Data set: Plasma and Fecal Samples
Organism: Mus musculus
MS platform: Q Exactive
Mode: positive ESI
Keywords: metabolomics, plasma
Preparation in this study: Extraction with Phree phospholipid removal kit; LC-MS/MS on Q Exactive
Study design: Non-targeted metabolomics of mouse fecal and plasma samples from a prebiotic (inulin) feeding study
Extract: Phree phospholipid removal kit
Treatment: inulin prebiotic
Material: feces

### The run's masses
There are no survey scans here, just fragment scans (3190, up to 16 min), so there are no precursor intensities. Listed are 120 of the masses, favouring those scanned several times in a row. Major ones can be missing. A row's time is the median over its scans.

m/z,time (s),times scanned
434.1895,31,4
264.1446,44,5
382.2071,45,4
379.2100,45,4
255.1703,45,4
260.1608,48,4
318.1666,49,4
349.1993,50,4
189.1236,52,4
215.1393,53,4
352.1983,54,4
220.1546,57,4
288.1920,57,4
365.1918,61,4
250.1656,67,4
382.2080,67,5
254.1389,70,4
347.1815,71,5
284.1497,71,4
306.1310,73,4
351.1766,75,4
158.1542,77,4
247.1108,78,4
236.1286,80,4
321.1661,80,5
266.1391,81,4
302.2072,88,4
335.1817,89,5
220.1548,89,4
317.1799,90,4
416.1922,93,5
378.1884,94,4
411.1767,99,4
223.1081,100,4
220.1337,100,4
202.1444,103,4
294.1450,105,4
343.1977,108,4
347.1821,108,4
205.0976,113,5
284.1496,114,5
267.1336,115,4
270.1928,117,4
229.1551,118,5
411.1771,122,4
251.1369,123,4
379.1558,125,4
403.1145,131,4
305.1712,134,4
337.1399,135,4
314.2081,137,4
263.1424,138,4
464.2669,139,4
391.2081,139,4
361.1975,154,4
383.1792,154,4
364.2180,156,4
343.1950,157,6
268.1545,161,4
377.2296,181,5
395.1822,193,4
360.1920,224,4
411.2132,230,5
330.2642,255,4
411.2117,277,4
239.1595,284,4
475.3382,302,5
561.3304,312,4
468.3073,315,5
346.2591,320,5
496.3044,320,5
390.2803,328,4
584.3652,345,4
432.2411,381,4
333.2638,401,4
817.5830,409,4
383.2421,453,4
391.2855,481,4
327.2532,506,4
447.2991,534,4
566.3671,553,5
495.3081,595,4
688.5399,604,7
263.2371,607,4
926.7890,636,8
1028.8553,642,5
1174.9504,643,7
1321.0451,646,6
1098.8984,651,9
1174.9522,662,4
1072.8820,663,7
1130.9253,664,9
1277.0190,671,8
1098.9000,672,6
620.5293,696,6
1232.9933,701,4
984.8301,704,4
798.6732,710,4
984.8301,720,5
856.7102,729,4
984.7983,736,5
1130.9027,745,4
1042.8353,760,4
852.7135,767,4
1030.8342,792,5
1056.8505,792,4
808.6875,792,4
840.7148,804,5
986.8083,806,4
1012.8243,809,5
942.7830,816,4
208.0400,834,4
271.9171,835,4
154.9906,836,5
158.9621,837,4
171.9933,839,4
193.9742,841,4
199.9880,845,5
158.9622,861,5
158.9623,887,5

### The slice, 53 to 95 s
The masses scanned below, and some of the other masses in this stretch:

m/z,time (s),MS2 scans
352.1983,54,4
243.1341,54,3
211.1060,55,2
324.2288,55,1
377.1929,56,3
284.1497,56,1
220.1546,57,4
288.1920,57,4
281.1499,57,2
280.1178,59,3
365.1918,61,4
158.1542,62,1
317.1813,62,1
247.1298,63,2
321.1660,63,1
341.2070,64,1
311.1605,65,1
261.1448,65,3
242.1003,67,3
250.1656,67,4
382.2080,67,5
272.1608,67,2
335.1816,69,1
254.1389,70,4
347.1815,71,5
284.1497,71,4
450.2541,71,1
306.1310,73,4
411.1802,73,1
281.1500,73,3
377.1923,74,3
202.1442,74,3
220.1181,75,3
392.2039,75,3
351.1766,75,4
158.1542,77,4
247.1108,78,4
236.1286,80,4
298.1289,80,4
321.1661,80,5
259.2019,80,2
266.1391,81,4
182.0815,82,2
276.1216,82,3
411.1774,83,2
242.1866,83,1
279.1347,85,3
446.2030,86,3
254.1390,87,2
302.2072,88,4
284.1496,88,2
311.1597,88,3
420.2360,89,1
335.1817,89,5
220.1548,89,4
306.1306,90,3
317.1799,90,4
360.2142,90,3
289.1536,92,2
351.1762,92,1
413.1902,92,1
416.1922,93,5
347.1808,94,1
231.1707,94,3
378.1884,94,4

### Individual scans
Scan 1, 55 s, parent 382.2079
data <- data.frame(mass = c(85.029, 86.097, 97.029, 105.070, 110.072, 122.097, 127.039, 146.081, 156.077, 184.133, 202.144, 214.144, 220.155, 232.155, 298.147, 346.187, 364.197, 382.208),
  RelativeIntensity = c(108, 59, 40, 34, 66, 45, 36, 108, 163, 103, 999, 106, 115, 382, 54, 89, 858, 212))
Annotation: C16H32NO9+; most likely C16H31NO9 as [M+H]+. No structure assigned. Class: Organooxygen compounds.
Peaks: 85.029 = C4H5O2+ | 86.097 = C5H12N+ | 122.097 = C8H12N+ | 146.081 = C6H12NO3+ | 184.133 = C10H18NO2+ | 202.144 = C10H20NO3+ | 214.144 = C11H20NO3+ | 220.155 = C10H22NO4+ | 232.155 = C11H22NO4+ | 346.187 = C16H28NO7+ | 364.197 = C16H30NO8+ | 382.208 = C16H32NO9+ (precursor)

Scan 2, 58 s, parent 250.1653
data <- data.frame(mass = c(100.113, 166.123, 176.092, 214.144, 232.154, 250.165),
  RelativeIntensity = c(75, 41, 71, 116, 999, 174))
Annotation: C11H24NO5+; most likely C11H23NO5 as [M+H]+. No structure assigned. Class: Organooxygen compounds.
Peaks: 100.113 = C6H14N+ | 166.123 = C10H16NO+ | 176.092 = C7H14NO4+ | 214.144 = C11H20NO3+ | 232.154 = C11H22NO4+ | 250.165 = C11H24NO5+ (precursor)
Candidates for C11H23NO5 [M+H]+, with the chance of each: 9% 3,4,5,6-tetrahydroxy-2-(pentylamino)hexanal, CCCCCNC(C=O)C(O)C(O)C(O)CO | 4% CC(C)CCNCC1OC(O)(CO)C(O)C1O | 3% CC(C)CCNC(C=O)C(O)C(O)C(O)CO (in silico) | 84% none of these

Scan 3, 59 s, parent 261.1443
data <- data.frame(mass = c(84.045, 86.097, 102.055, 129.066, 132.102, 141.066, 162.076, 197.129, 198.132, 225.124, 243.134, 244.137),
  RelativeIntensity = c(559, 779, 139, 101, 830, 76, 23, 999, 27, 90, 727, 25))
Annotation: C11H21N2O5+; most likely C11H20N2O5 as [M+H]+. No structure assigned. Class: Carboxylic acids and derivatives.
Peaks: 84.045 = C4H6NO+ | 86.097 = C5H12N+ | 102.055 = C4H8NO2+ | 129.066 = C5H9N2O2+ | 132.102 = C6H14NO2+ | 141.066 = C6H9N2O2+ | 197.129 = C10H17N2O2+ | 225.124 = C11H17N2O3+ | 243.134 = C11H19N2O4+
Candidates for C11H20N2O5 [M+H]+, with the chance of each: 43% glutamylisoleucine, CCC(C)C(NC(=O)C(N)CCC(=O)O)C(=O)O | 3% Glu-Leu, CC(C)CC(NC(=O)C(N)CCC(=O)O)C(=O)O | 3% gamma-Glu-Ile, CCC(C)C(NC(=O)CCC(N)C(=O)O)C(=O)O | 51% none of these

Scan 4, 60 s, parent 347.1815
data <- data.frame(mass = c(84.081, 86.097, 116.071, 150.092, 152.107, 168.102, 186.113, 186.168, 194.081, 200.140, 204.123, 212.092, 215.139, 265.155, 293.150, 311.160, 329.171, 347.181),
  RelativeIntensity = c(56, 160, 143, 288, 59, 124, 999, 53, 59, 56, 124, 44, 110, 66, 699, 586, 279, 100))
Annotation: C15H27N2O7+; most likely C15H26N2O7 as [M+H]+. No structure assigned. Class: Carboxylic acids and derivatives.
Peaks: 84.081 = C5H10N+ | 86.097 = C5H12N+ | 116.071 = C5H10NO2+ | 150.092 = C9H12NO+ | 152.107 = C9H14NO+ | 168.102 = C9H14NO2+ | 186.113 = C9H16NO3+ | 204.123 = C9H18NO4+ | 212.092 = C10H14NO4+ | 215.139 = C10H19N2O3+ | 265.155 = C14H21N2O3+ | 293.150 = C15H21N2O4+ | 311.160 = C15H23N2O5+ | 329.171 = C15H25N2O6+ | 347.181 = C15H27N2O7+ (precursor)

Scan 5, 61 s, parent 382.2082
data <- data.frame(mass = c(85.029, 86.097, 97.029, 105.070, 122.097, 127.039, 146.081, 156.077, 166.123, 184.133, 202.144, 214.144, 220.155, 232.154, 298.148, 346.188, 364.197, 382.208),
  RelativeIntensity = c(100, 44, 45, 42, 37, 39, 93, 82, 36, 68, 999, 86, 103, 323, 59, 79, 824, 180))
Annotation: C16H32NO9+; most likely C16H31NO9 as [M+H]+. No structure assigned. Class: Organooxygen compounds.
Peaks: 85.029 = C4H5O2+ | 86.097 = C5H12N+ | 97.029 = C5H5O2+ | 105.070 = C8H9+ | 146.081 = C6H12NO3+ | 184.133 = C10H18NO2+ | 202.144 = C10H20NO3+ | 214.144 = C11H20NO3+ | 220.155 = C10H22NO4+ | 232.154 = C11H22NO4+ | 346.188 = C16H28NO7+ | 364.197 = C16H30NO8+ | 382.208 = C16H32NO9+ (precursor)

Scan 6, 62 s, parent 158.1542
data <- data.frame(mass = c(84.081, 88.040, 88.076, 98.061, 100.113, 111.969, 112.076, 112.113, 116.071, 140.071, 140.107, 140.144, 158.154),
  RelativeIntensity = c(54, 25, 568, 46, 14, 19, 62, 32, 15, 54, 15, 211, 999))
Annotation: C9H20NO+; most likely C9H19NO as [M+H]+. No structure assigned.
Peaks: 84.081 = C5H10N+ | 88.076 = C4H10NO+ | 112.113 = C7H14N+ | 140.144 = C9H18N+ | 158.154 = C9H20NO+ (precursor)
Candidates for C9H19NO [M+H]+, with the chance of each: 10% N-pentylbutanamide, CCCCCNC(=O)CCC | 90% none of these

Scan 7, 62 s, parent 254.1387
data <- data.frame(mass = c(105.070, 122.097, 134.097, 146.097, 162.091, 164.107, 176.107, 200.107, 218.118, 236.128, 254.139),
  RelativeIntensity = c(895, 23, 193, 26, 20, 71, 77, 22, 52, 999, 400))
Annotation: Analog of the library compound (OCC(O)C(O)C(O)CNCCc1ccccc1); mass difference -2.0157, -H2. 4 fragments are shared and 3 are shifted. So [M+H]+ of C13H19NO4. Reads as two fewer hydrogens (one more ring or double bond).
Peaks: 105.070 = C8H9+ | 122.097 = C8H12N+ | 134.097 = C9H12N+ | 146.097 = C10H12N+ | 162.091 = C10H12NO+ | 164.107 = C10H14NO+ | 218.118 = C13H16NO2+ | 236.128 = C13H18NO3+ | 254.139 = C13H20NO4+ (precursor)

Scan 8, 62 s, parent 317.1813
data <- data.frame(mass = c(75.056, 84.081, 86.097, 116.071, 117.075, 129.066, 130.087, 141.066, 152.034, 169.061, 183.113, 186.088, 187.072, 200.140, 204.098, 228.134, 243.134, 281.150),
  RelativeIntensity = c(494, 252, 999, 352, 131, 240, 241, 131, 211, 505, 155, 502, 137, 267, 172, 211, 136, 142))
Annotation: C13H25N4O5+; most likely C13H24N4O5 as [M+H]+. No structure assigned.
Peaks: 75.056 = C2H7N2O+ | 84.081 = C5H10N+ | 86.097 = C5H12N+ | 116.071 = C5H10NO2+ | 129.066 = C5H9N2O2+ | 130.087 = C6H12NO2+ | 141.066 = C6H9N2O2+ | 152.034 = C7H6NO3+ | 169.061 = C7H9N2O3+ | 183.113 = C9H15N2O2+ | 186.088 = C7H12N3O3+ | 187.072 = C7H11N2O4+ | 200.140 = C9H18N3O2+ | 204.098 = C7H14N3O4+ | 228.134 = C10H18N3O3+ | 243.134 = C11H19N2O4+
Candidates for C13H24N4O5 [M+H]+, with the chance of each: 16% Ile-Asn-Ala, CCC(C)C(N)C(=O)NC(CC(N)=O)C(=O)NC(C)C(=O)O | 6% Leu-Asn-Ala, CC(C)CC(N)C(=O)NC(CC(N)=O)C(=O)NC(C)C(=O)O | 3% Gly-Gln-Ile, CCC(C)C(NC(=O)C(CCC(N)=O)NC(=O)CN)C(=O)O | 75% none of these

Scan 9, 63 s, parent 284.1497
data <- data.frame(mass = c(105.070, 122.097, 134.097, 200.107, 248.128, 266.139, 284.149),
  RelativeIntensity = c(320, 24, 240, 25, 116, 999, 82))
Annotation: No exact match. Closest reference: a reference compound, OCC(O)C(O)C(O)C(CO)NCCc1ccccc1 ([M+H]+ 286.1649), shifted by -2.0157 (-H2). 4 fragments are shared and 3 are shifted. Formula C14H21NO5, [M+H]+. Most simply two fewer hydrogens (one more ring or double bond), position undetermined.
Peaks: 105.070 = C8H9+ | 122.097 = C8H12N+ | 134.097 = C9H12N+ | 248.128 = C14H18NO3+ | 266.139 = C14H20NO4+ | 284.149 = C14H22NO5+ (precursor)

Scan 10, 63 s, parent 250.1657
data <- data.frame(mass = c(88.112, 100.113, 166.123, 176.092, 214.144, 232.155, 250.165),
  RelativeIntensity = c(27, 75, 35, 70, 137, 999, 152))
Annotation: C11H24NO5+; most likely C11H23NO5 as [M+H]+. No structure assigned. Class: Organooxygen compounds.
Peaks: 100.113 = C6H14N+ | 176.092 = C7H14NO4+ | 214.144 = C11H20NO3+ | 232.155 = C11H22NO4+ | 250.165 = C11H24NO5+ (precursor)
Candidates for C11H23NO5 [M+H]+, with the chance of each: 9% 3,4,5,6-tetrahydroxy-2-(pentylamino)hexanal, CCCCCNC(C=O)C(O)C(O)C(O)CO | 4% CC(C)CCNCC1OC(O)(CO)C(O)C1O | 3% CC(C)CCNC(C=O)C(O)C(O)C(O)CO (in silico) | 84% none of these

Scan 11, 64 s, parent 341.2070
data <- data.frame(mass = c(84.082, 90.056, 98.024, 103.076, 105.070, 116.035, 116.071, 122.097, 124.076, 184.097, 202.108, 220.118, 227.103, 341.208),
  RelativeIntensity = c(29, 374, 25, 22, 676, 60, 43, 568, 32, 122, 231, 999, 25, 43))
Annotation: Ranked ion formulas (unconfirmed): C17H29N2O5+, score 0.70. If C17H29N2O5+: peaks explained: 220.118 C9H18NO5+, 202.108 C9H16NO4+, 184.097 C9H14NO3+, 122.097 C8H12N+, 116.071 C5H10NO2+, 116.035 C4H6NO3+, 105.070 C8H9+, 90.056 C3H8NO2+.

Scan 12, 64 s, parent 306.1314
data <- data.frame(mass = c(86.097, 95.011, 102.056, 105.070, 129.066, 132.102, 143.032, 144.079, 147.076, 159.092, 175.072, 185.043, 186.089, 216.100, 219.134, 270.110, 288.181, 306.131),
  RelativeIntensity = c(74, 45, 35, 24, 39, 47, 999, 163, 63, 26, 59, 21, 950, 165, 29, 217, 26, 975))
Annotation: Appears at about the same time as scan 9, and together they fit one molecule, C14H21NO5, as [M+H]+ there and [M+Na]+ here. The ion is then C14H21NNaO5+.
Peaks: 86.097 = C5H12N+ | 95.011 = C3H4NaO2+ | 132.102 = C6H14NO2+ | 143.032 = C4H8NaO4+ | 144.079 = C8H11NNa+ | 186.089 = C10H13NNaO+ | 216.100 = C11H15NNaO2+ | 306.131 = C14H21NNaO5+ (precursor)
Candidates for C14H21NO5 [M+Na]+, with the chance of each: 17% 3,4,5,6-tetrahydroxy-2-(2-phenylethylamino)hexanal, O=CC(NCCc1ccccc1)C(O)C(O)C(O)CO | 83% none of these

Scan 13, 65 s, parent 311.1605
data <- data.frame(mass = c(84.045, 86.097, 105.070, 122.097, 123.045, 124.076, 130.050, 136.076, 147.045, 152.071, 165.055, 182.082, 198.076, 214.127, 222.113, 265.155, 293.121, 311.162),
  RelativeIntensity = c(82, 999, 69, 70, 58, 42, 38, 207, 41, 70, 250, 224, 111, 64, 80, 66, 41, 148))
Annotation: The ion is C15H23N2O5+. Class: Carboxylic acids and derivatives.
Peaks: 84.045 = C4H6NO+ | 86.097 = C5H12N+ | 105.070 = C8H9+ | 122.097 = C8H12N+ | 123.045 = C7H7O2+ | 124.076 = C7H10NO+ | 136.076 = C8H10NO+ | 147.045 = C9H7O2+ | 152.071 = C8H10NO2+ | 165.055 = C9H9O3+ | 182.082 = C9H12NO3+ | 198.076 = C9H12NO4+ | 222.113 = C12H16NO3+ | 265.155 = C14H21N2O3+ | 311.162 = C15H23N2O5+ (precursor)

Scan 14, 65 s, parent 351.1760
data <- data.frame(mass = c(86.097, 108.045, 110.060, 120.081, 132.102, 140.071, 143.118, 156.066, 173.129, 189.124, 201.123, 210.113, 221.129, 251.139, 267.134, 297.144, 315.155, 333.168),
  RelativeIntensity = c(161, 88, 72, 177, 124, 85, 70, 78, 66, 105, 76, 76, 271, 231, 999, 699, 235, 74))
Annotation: C14H27N2O8+; most likely C14H26N2O8 as [M+H]+. No structure assigned. Class: Carboxylic acids and derivatives.
Peaks: 86.097 = C5H12N+ | 108.045 = C6H6NO+ | 110.060 = C6H8NO+ | 120.081 = C8H10N+ | 132.102 = C6H14NO2+ | 140.071 = C7H10NO2+ | 143.118 = C7H15N2O+ | 156.066 = C7H10NO3+ | 173.129 = C8H17N2O2+ | 189.124 = C8H17N2O3+ | 201.123 = C9H17N2O3+ | 210.113 = C11H16NO3+ | 221.129 = C12H17N2O2+ | 251.139 = C13H19N2O3+ | 267.134 = C13H19N2O4+ | 297.144 = C14H21N2O5+ | 315.155 = C14H23N2O6+ | 333.168 = C14H25N2O7+

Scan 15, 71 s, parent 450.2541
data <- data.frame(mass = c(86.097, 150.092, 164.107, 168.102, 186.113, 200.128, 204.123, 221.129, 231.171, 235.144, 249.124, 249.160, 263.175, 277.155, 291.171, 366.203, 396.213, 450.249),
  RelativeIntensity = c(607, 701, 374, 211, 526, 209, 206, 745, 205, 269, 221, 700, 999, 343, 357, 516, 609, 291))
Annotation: Small ions: 150.092 C9H12NO+, 86.097 C5H12N+. Possible markers: 86.097 (leucine or isoleucine immonium).

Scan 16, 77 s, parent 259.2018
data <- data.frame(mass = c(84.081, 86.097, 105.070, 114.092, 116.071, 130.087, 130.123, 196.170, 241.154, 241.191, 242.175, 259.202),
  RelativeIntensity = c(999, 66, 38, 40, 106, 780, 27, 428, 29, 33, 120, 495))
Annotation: C13H27N2O3+; most likely C13H26N2O3 as [M+H]+. No structure assigned. Class: Carboxylic acids and derivatives.
Peaks: 84.081 = C5H10N+ | 86.097 = C5H12N+ | 114.092 = C6H12NO+ | 116.071 = C5H10NO2+ | 130.087 = C6H12NO2+ | 196.170 = C12H22NO+ | 242.175 = C13H24NO3+ | 259.202 = C13H27N2O3+ (precursor)

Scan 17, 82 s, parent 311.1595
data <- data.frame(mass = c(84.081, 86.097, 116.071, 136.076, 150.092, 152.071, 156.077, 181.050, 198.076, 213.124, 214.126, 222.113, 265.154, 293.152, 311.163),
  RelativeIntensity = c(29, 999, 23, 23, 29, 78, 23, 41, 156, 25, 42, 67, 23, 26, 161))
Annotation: The ion is C15H23N2O5+. Class: Carboxylic acids and derivatives.
Peaks: 86.097 = C5H12N+ | 152.071 = C8H10NO2+ | 181.050 = C9H9O4+ | 198.076 = C9H12NO4+ | 222.113 = C12H16NO3+ | 311.163 = C15H23N2O5+ (precursor)

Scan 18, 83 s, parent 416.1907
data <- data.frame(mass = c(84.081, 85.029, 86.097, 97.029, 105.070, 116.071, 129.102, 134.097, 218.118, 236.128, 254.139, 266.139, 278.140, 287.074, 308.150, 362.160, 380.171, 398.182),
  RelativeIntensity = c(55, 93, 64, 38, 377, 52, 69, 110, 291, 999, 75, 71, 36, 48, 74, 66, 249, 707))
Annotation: Tentative composition C19H30NO9+.
Peaks: 84.081 = C5H10N+ | 85.029 = C4H5O2+ | 86.097 = C5H12N+ | 105.070 = C8H9+ | 116.071 = C5H10NO2+ | 134.097 = C9H12N+ | 218.118 = C13H16NO2+ | 236.128 = C13H18NO3+ | 254.139 = C13H20NO4+ | 266.139 = C14H20NO4+ | 308.150 = C16H22NO5+ | 362.160 = C19H24NO6+ | 380.171 = C19H26NO7+ | 398.182 = C19H28NO8+

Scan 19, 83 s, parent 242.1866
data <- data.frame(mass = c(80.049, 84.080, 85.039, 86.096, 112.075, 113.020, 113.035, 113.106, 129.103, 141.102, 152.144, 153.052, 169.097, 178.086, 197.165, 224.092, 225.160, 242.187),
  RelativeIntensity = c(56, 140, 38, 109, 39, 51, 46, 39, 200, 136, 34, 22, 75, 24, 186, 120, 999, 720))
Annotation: C12H24N3O2+; most likely C12H23N3O2 as [M+H]+. No structure assigned.
Peaks: 80.049 = C5H6N+ | 84.080 = C5H10N+ | 86.096 = C5H12N+ | 113.035 = C4H5N2O2+ | 129.103 = C6H13N2O+ | 141.102 = C7H13N2O+ | 169.097 = C8H13N2O2+ | 197.165 = C11H21N2O+ | 225.160 = C12H21N2O2+ | 242.187 = C12H24N3O2+ (precursor)
Candidates for C12H23N3O2 [M+H]+, with the chance of each: 40% 3-(4-aminobutyl)-6-(2-methylpropyl)piperazine-2,5-dione, CC(C)CC1NC(=O)C(CCCCN)NC1=O | 10% 3-(4-aminobutyl)-6-[(2S)-butan-2-yl]piperazine-2,5-dione, CCC(C)C1NC(=O)C(CCCCN)NC1=O (in silico) | 50% none of these

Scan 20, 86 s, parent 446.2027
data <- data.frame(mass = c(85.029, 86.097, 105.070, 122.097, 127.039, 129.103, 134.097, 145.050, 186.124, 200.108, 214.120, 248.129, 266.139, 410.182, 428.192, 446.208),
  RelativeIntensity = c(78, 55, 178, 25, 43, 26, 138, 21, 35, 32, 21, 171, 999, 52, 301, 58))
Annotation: The ion is C20H32NO10+. Class: Organooxygen compounds.
Peaks: 85.029 = C4H5O2+ | 86.097 = C5H12N+ | 105.070 = C8H9+ | 127.039 = C6H7O3+ | 134.097 = C9H12N+ | 248.129 = C14H18NO3+ | 266.139 = C14H20NO4+ | 410.182 = C20H28NO8+ | 428.192 = C20H30NO9+ | 446.208 = C20H32NO10+ (precursor)

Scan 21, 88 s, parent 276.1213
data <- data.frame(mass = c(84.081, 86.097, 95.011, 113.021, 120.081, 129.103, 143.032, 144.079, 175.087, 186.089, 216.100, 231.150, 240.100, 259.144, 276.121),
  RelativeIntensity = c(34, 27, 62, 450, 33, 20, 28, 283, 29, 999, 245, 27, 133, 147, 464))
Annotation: C13H19NNaO4+; most likely C13H19NO4 as [M+Na]+. No structure assigned. Class: Benzene and substituted derivatives.
Peaks: 95.011 = C3H4NaO2+ | 113.021 = C3H6NaO3+ | 144.079 = C8H11NNa+ | 186.089 = C10H13NNaO+ | 216.100 = C11H15NNaO2+ | 276.121 = C13H19NNaO4+ (precursor)

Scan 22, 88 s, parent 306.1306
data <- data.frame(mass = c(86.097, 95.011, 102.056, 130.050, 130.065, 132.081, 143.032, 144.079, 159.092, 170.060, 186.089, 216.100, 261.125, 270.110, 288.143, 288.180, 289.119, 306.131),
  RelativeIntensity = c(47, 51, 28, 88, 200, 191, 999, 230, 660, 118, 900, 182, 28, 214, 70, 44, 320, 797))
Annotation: C14H21NNaO5+; most likely C14H21NO5 as [M+Na]+. No structure assigned.
Peaks: 86.097 = C5H12N+ | 95.011 = C3H4NaO2+ | 130.050 = C5H8NO3+ | 130.065 = C9H8N+ | 132.081 = C9H10N+ | 143.032 = C4H8NaO4+ | 144.079 = C8H11NNa+ | 170.060 = C11H8NO+ | 186.089 = C10H13NNaO+ | 216.100 = C11H15NNaO2+ | 306.131 = C14H21NNaO5+ (precursor)
Candidates for C14H21NO5 [M+Na]+, with the chance of each: 16% 3,4,5,6-tetrahydroxy-2-(2-phenylethylamino)hexanal, O=CC(NCCc1ccccc1)C(O)C(O)C(O)CO | 84% none of these

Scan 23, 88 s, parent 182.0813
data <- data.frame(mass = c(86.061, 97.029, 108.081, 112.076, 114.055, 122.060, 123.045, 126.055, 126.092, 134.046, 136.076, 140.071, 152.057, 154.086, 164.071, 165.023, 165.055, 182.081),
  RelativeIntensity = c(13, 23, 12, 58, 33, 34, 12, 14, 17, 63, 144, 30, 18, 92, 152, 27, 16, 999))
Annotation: The ion is C9H12NO3+.
Peaks: 86.061 = C4H8NO+ | 97.029 = C5H5O2+ | 108.081 = C7H10N+ | 112.076 = C6H10NO+ | 114.055 = C5H8NO2+ | 122.060 = C7H8NO+ | 123.045 = C7H7O2+ | 126.055 = C6H8NO2+ | 126.092 = C7H12NO+ | 136.076 = C8H10NO+ | 140.071 = C7H10NO2+ | 154.086 = C8H12NO2+ | 164.071 = C9H10NO2+ | 165.055 = C9H9O3+ | 182.081 = C9H12NO3+ (precursor)

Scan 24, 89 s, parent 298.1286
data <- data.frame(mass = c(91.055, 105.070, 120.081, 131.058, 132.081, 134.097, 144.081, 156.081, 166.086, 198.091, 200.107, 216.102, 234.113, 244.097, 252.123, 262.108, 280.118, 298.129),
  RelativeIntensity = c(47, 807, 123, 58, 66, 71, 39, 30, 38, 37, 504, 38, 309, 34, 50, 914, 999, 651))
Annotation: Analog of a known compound (O=C(O)CCCC(NCC(O)c1ccccc1)C(=O)O); mass difference +15.9949, +O. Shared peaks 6, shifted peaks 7. Ion C14H20NO6+, neutral C14H19NO6. The link is tentative.
Peaks: 91.055 = C7H7+ | 105.070 = C8H9+ | 120.081 = C8H10N+ | 144.081 = C10H10N+ | 156.081 = C11H10N+ | 198.091 = C13H12NO+ | 200.107 = C13H14NO+ | 216.102 = C13H14NO2+ | 234.113 = C13H16NO3+ | 244.097 = C14H14NO3+ | 262.108 = C14H16NO4+ | 280.118 = C14H18NO5+ | 298.129 = C14H20NO6+ (precursor)

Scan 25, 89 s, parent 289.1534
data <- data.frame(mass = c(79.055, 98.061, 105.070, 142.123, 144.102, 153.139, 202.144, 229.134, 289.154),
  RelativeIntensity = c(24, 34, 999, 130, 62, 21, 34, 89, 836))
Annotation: Small ions: 144.102 C7H14NO2+, 142.123 C8H16NO+, 105.070 C8H9+. Ranked ion formulas (unconfirmed): C16H21N2O3+, score 0.18.

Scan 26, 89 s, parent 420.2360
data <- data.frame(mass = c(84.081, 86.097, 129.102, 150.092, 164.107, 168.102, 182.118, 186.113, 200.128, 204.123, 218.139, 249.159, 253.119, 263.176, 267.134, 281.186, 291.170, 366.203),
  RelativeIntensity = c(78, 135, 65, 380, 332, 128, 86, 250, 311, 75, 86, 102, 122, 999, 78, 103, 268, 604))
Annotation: Small ions: 86.097 C5H12N+, 84.081 C5H10N+.

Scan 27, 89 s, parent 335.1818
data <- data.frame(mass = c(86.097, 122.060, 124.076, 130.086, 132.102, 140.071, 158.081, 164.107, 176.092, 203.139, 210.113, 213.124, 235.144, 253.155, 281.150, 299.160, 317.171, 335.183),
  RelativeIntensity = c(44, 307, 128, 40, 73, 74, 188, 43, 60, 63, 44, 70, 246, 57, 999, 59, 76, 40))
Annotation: C14H27N2O7+; most likely C14H26N2O7 as [M+H]+. No structure assigned.
Peaks: 86.097 = C5H12N+ | 122.060 = C7H8NO+ | 124.076 = C7H10NO+ | 130.086 = C6H12NO2+ | 132.102 = C6H14NO2+ | 140.071 = C7H10NO2+ | 158.081 = C7H12NO3+ | 164.107 = C10H14NO+ | 176.092 = C7H14NO4+ | 203.139 = C9H19N2O3+ | 210.113 = C11H16NO3+ | 213.124 = C10H17N2O3+ | 235.144 = C13H19N2O2+ | 253.155 = C13H21N2O3+ | 281.150 = C14H21N2O4+ | 299.160 = C14H23N2O5+ | 317.171 = C14H25N2O6+ | 335.183 = C14H27N2O7+ (precursor)

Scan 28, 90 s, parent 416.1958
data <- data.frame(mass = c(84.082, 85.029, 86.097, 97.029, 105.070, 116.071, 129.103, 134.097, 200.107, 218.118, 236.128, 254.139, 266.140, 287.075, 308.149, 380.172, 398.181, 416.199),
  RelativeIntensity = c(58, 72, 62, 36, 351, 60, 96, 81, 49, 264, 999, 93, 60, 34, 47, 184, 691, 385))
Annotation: Small ions: 134.097 C9H12N+, 129.103 C6H13N2O+, 116.071 C5H10NO2+, 105.070 C8H9+, 86.097 C5H12N+, 85.029 C4H5O2+, 84.082 C5H10N+.

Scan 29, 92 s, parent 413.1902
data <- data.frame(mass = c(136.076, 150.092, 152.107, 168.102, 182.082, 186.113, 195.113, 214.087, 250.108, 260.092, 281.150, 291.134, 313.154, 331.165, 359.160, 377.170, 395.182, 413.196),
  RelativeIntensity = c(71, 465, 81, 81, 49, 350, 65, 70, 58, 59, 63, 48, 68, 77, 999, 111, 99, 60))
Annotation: Losses from the precursor: 2 H2O to 377.170, 3 H2O to 359.160. Small ions: 136.076 C8H10NO+. Ranked ion formulas (unconfirmed): C19H29N2O8+, score 0.35.

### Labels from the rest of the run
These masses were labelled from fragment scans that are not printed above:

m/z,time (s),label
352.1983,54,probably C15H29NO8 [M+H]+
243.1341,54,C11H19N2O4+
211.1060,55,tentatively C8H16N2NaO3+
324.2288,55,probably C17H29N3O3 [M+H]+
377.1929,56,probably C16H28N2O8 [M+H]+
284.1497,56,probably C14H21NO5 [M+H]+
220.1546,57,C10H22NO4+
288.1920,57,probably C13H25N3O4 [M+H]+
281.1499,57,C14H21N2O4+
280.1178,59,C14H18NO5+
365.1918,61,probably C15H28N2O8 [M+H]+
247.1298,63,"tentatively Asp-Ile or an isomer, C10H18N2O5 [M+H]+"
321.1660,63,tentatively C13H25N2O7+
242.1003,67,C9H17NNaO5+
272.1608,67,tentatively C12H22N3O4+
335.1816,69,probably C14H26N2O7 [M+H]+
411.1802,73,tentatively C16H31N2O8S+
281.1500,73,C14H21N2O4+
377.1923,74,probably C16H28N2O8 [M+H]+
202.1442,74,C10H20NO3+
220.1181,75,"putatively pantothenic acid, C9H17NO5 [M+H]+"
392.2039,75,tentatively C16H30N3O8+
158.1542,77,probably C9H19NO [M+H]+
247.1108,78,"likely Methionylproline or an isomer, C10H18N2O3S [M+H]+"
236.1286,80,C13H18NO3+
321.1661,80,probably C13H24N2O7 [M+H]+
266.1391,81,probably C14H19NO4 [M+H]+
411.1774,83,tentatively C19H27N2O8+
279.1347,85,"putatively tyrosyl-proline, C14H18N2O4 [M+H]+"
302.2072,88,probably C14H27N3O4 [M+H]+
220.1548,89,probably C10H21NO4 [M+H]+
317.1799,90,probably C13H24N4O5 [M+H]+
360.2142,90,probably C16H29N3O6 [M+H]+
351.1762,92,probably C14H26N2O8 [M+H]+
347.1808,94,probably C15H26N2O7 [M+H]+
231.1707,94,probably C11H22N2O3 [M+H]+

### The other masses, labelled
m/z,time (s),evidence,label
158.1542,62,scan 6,probably C9H19NO [M+H]+
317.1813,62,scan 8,probably C13H24N4O5 [M+H]+
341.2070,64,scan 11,unassigned
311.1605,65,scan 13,C15H23N2O5+
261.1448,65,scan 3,probably C11H20N2O5 [M+H]+
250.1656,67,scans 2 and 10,probably C11H23NO5 [M+H]+
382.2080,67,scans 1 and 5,probably C16H31NO9 [M+H]+
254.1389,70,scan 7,probably C13H19NO4 [M+H]+
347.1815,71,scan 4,probably C15H26N2O7 [M+H]+
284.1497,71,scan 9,probably C14H21NO5 [M+H]+
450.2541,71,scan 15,unassigned
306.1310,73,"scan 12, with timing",probably [M+Na]+ of the molecule that gives 284.1497 (C14H21NO5)
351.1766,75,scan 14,probably C14H26N2O8 [M+H]+
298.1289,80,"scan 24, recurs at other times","C14H20NO6+ (perhaps background, or a peak's tail)"
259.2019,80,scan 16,probably C13H26N2O3 [M+H]+
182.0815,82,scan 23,C9H12NO3+
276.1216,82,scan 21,probably C13H19NO4 [M+Na]+
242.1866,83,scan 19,probably C12H23N3O2 [M+H]+
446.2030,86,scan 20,C20H32NO10+
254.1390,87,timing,probably [M+H]+ of the molecule that gives 276.1216 (C13H19NO4)
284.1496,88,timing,probably [M+H]+ of the molecule that gives 306.1306 (C14H21NO5)
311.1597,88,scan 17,C15H23N2O5+
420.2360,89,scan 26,unassigned
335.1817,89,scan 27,probably C14H26N2O7 [M+H]+
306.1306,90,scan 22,probably C14H21NO5 [M+Na]+
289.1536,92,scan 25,unassigned
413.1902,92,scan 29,unassigned
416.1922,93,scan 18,tentatively C19H30NO9+
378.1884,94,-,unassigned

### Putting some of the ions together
- At 71 s, 2 masses probably come from one molecule, C14H21NO5: 284.1497 [M+H]+ and 306.1310 [M+Na]+.
- At 82 s, 2 masses probably come from one molecule, C13H19NO4: 276.1216 [M+Na]+ and 254.1390 [M+H]+.
- At 90 s, 2 masses probably come from one molecule, C14H21NO5: 306.1306 [M+Na]+ and 284.1496 [M+H]+.